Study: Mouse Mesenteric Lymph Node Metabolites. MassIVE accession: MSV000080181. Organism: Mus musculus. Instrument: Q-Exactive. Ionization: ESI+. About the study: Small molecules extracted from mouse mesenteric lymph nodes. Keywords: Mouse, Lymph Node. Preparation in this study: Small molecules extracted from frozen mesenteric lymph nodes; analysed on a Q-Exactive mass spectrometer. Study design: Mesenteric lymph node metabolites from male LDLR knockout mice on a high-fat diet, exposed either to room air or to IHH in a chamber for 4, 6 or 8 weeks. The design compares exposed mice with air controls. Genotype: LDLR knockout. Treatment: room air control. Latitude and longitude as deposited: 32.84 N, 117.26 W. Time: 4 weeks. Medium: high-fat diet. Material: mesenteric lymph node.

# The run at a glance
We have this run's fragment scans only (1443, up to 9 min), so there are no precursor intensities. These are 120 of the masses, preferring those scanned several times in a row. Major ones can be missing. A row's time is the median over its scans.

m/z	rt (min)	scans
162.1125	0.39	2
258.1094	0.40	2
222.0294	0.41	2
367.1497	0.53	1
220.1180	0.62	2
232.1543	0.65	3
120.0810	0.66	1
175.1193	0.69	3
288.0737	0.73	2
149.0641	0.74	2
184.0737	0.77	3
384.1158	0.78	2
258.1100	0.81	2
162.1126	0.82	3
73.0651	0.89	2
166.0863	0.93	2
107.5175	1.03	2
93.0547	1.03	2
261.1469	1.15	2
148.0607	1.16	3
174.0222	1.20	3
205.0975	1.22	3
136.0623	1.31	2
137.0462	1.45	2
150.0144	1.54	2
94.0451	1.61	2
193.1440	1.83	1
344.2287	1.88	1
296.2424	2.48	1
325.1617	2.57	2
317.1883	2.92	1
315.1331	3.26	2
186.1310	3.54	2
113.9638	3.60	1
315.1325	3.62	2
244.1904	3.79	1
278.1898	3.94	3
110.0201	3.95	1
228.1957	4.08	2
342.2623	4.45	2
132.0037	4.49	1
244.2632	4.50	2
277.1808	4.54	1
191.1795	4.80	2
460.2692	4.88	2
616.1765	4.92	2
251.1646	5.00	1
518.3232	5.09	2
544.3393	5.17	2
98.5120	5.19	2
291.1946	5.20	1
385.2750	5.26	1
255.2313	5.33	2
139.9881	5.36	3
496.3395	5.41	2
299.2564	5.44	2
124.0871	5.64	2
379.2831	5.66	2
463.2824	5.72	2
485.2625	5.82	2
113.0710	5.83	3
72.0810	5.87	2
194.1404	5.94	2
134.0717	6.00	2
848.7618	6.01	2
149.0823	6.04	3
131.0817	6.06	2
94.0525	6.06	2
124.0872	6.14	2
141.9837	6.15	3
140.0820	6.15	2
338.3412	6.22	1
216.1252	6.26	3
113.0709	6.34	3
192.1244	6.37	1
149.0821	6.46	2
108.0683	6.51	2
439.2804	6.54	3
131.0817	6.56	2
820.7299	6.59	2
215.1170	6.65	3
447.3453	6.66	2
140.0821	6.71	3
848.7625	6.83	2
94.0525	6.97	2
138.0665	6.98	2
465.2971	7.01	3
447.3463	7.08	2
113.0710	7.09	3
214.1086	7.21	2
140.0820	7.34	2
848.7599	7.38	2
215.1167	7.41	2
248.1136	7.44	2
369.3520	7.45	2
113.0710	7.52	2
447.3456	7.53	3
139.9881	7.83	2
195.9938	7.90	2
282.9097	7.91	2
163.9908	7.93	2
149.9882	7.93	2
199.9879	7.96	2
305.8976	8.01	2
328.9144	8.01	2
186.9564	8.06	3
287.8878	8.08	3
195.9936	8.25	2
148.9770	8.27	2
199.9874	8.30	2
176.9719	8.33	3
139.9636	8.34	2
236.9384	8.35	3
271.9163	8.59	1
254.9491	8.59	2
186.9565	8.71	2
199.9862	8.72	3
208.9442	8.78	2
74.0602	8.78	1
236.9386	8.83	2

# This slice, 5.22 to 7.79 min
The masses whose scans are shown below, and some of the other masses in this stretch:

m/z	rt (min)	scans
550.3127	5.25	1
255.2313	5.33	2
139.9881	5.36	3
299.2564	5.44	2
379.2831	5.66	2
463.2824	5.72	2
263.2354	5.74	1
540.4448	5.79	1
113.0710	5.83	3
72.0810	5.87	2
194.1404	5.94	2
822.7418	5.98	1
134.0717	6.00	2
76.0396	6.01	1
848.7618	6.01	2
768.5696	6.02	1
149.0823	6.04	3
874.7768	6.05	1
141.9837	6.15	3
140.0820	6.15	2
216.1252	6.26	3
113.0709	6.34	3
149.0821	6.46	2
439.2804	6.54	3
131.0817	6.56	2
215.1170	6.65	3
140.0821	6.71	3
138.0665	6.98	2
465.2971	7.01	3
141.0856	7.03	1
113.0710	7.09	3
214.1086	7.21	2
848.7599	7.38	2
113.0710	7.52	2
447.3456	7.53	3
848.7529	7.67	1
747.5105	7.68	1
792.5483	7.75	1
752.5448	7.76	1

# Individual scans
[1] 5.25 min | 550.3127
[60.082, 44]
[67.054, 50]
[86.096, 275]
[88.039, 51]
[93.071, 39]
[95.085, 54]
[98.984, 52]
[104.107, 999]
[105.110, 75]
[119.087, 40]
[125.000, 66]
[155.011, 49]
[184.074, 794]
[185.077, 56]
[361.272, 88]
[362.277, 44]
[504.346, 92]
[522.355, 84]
Probably LPS 20:2, C26H48NO9P, as [M+H]+.
Peak formulas, by exact mass: 60.082: C3H10N+ | 67.054: C5H7+ | 86.096: C5H12N+ | 88.039: C3H6NO2+ | 95.085: C7H11+ | 98.984: H4O4P+ | 104.107: C5H14NO+ | 125.000: C2H6O4P+ | 155.011: C3H8O5P+ | 184.074: C5H15NO4P+ | 361.272: C23H37O3+

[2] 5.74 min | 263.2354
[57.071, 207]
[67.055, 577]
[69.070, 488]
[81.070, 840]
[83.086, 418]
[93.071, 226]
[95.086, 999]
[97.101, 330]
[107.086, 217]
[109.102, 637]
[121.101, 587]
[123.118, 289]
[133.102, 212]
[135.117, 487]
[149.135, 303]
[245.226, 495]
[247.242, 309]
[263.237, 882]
Tentative composition C18H31O+. Class: Fatty Acyls.
Peak formulas, by exact mass: 57.071: C4H9+ | 67.055: C5H7+ | 69.070: C5H9+ | 81.070: C6H9+ | 83.086: C6H11+ | 93.071: C7H9+ | 95.086: C7H11+ | 97.101: C7H13+ | 107.086: C8H11+ | 121.101: C9H13+ | 133.102: C10H13+ | 135.117: C10H15+ | 245.226: C18H29+ (loss of H2O) | 263.237: precursor

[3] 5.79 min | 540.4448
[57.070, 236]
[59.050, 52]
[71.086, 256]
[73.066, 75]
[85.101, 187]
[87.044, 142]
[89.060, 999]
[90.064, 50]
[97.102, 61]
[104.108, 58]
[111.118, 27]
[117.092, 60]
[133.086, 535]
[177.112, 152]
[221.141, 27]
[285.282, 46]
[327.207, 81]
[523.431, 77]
C28H62NO8+; most likely C28H58O8 as [M+NH4]+. No structure assigned. Class: Organooxygen compounds. A better scan would help confirm this.
Peak formulas, by exact mass: 57.070: C4H9+ | 59.050: C3H7O+ | 71.086: C5H11+ | 73.066: C4H9O+ | 85.101: C6H13+ | 87.044: C4H7O2+ | 97.102: C7H13+ | 117.092: C6H13O2+
Chance of each structure for C28H58O8 [M+NH4]+: CCCCCCCCCCCCCCOCCOCCOCCOCCOCCOCCOCCO, p=0.39 | other, p=0.61

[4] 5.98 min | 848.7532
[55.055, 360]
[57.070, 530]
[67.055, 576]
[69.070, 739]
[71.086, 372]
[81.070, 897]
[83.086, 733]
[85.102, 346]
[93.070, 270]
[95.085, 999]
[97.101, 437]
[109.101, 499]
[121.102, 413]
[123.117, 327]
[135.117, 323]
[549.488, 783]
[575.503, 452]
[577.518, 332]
Fragments with one fitting formula: 135.117 C10H15+, 123.117 C9H15+, 121.102 C9H13+, 109.101 C8H13+, 97.101 C7H13+, 95.085 C7H11+, 93.070 C7H9+, 85.102 C6H13+, 83.086 C6H11+, 81.070 C6H9+, 71.086 C5H11+, 69.070 C5H9+, 67.055 C5H7+, 57.070 C4H9+, 55.055 C4H7+. No confident formula. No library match.

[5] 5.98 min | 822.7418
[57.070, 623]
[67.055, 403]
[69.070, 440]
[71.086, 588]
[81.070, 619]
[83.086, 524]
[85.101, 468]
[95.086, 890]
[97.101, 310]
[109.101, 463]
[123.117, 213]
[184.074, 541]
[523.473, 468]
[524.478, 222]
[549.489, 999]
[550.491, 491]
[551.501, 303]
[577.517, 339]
Fragments with one fitting formula: 123.117 C9H15+, 109.101 C8H13+, 97.101 C7H13+, 95.086 C7H11+, 85.101 C6H13+, 83.086 C6H11+, 81.070 C6H9+, 71.086 C5H11+, 69.070 C5H9+, 67.055 C5H7+, 57.070 C4H9+. No confident formula. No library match.

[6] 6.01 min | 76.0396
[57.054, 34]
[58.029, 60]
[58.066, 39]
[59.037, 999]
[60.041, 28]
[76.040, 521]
Tentative composition C2H6NO2+.
Peak formulas, by exact mass: 58.029: C2H4NO+ (loss of H2O) | 76.040: precursor
Chance of each structure for C2H5NO2 [M+H]+: N,N-dihydroxyethenamine, C=CN(O)O, p=0.11 | Glycine, NCC(=O)O, p=0.08 | Nitroethane, CC[N+](=O)[O-], p=0.06 | 2-hydroxyacetamide, NC(=O)CO, p=0.05 | Acetohydroxamic acid, CC(=O)NO, p=0.04 | other, p=0.66

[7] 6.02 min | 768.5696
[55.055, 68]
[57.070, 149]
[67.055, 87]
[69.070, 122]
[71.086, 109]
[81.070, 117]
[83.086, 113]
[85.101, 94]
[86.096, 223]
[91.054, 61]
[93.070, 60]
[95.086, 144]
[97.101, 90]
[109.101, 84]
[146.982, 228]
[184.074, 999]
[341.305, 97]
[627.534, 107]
Fragments with one fitting formula: 109.101 C8H13+, 97.101 C7H13+, 95.086 C7H11+, 93.070 C7H9+, 91.054 C7H7+, 86.096 C5H12N+, 85.101 C6H13+, 83.086 C6H11+, 81.070 C6H9+, 71.086 C5H11+, 69.070 C5H9+, 67.055 C5H7+, 57.070 C4H9+, 55.055 C4H7+. No confident formula. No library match.

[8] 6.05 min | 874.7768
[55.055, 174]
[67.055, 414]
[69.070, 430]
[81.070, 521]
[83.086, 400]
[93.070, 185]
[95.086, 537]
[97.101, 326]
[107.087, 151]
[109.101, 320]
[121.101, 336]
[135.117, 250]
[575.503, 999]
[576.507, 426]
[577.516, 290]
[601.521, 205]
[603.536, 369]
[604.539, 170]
Fragments with one fitting formula: 135.117 C10H15+, 121.101 C9H13+, 109.101 C8H13+, 107.087 C8H11+, 97.101 C7H13+, 95.086 C7H11+, 93.070 C7H9+, 83.086 C6H11+, 81.070 C6H9+, 69.070 C5H9+, 67.055 C5H7+, 55.055 C4H7+. No confident formula. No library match.

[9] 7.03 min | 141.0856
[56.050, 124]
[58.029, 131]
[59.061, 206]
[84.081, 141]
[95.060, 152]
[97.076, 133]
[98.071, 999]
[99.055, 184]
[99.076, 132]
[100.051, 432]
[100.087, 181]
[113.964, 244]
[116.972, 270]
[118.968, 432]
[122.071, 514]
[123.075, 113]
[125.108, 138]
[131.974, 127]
C6H10N3O+; most likely C6H9N3O as [M+H]+. No structure assigned. What was isolated is the M+1 isotope of that ion.

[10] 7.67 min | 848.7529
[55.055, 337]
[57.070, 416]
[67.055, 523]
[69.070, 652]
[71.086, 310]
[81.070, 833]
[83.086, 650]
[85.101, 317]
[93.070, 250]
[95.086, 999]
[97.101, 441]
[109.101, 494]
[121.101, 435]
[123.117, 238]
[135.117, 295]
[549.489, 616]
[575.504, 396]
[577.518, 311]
Fragments with one fitting formula: 135.117 C10H15+, 123.117 C9H15+, 121.101 C9H13+, 109.101 C8H13+, 97.101 C7H13+, 95.086 C7H11+, 93.070 C7H9+, 85.101 C6H13+, 83.086 C6H11+, 81.070 C6H9+, 71.086 C5H11+, 69.070 C5H9+, 67.055 C5H7+, 57.070 C4H9+, 55.055 C4H7+. No confident formula. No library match.

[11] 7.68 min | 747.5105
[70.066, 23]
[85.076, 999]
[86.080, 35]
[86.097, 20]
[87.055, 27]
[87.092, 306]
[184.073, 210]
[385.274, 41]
Fragments with one fitting formula: 87.092 C4H11N2+, 85.076 C4H9N2+. No confident formula. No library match.

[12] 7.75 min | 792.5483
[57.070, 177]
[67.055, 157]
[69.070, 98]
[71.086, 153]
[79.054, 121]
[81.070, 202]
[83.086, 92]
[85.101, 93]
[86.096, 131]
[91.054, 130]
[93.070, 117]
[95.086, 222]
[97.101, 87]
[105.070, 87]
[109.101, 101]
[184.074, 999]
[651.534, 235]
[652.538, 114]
Tentative composition C45H79NO8P+. Class: Glycerophospholipids.
Peak formulas, by exact mass: 57.070: C4H9+ | 67.055: C5H7+ | 69.070: C5H9+ | 71.086: C5H11+ | 79.054: C6H7+ | 81.070: C6H9+ | 83.086: C6H11+ | 85.101: C6H13+ | 86.096: C5H12N+ | 91.054: C7H7+ | 93.070: C7H9+ | 95.086: C7H11+ | 97.101: C7H13+ | 105.070: C8H9+ | 109.101: C8H13+ | 184.074: C5H15NO4P+ | 651.534: C43H71O4+

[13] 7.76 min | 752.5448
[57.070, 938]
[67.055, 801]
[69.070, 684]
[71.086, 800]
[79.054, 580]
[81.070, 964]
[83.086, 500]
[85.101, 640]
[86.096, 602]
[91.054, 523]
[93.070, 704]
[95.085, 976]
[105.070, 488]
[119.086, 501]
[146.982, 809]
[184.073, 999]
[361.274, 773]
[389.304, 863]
Fragments with one fitting formula: 119.086 C9H11+, 105.070 C8H9+, 95.085 C7H11+, 93.070 C7H9+, 91.054 C7H7+, 86.096 C5H12N+, 85.101 C6H13+, 83.086 C6H11+, 81.070 C6H9+, 79.054 C6H7+, 71.086 C5H11+, 69.070 C5H9+, 67.055 C5H7+, 57.070 C4H9+. Possible markers: 91.054 (benzyl or tropylium). Formula candidates: C46H74NO7+ 0.11. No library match.

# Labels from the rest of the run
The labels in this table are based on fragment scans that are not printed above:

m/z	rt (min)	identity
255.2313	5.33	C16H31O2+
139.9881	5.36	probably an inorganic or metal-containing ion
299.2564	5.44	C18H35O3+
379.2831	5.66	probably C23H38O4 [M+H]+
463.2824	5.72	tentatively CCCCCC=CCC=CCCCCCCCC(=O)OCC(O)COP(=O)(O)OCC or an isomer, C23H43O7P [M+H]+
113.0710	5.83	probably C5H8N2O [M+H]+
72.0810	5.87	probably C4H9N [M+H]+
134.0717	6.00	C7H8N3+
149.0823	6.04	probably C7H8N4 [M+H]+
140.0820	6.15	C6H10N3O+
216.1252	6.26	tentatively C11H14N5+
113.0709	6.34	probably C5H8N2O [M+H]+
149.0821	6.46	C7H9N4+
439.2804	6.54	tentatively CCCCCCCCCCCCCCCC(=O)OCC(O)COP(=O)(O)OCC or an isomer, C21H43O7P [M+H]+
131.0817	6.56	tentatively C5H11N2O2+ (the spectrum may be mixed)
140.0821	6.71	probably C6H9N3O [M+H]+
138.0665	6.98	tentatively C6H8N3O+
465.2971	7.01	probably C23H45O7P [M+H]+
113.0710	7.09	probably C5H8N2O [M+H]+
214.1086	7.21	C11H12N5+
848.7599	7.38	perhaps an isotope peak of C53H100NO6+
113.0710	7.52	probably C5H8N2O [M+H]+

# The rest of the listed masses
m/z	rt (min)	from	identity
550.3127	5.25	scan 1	likely LPS 20:2, C26H48NO9P [M+H]+
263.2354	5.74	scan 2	tentatively C18H31O+
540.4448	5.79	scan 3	probably C28H58O8 [M+NH4]+, in a PEG-type series, so probably a contaminant
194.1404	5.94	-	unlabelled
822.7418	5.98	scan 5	unlabelled
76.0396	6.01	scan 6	tentatively C2H6NO2+
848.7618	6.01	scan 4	unlabelled
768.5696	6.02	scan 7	unlabelled
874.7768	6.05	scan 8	unlabelled
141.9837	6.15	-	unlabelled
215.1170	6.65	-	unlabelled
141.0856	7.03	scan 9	perhaps an isotope peak of C6H10N3O+
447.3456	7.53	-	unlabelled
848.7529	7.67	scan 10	unlabelled
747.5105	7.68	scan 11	unlabelled
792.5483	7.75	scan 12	tentatively C45H79NO8P+
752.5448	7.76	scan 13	unlabelled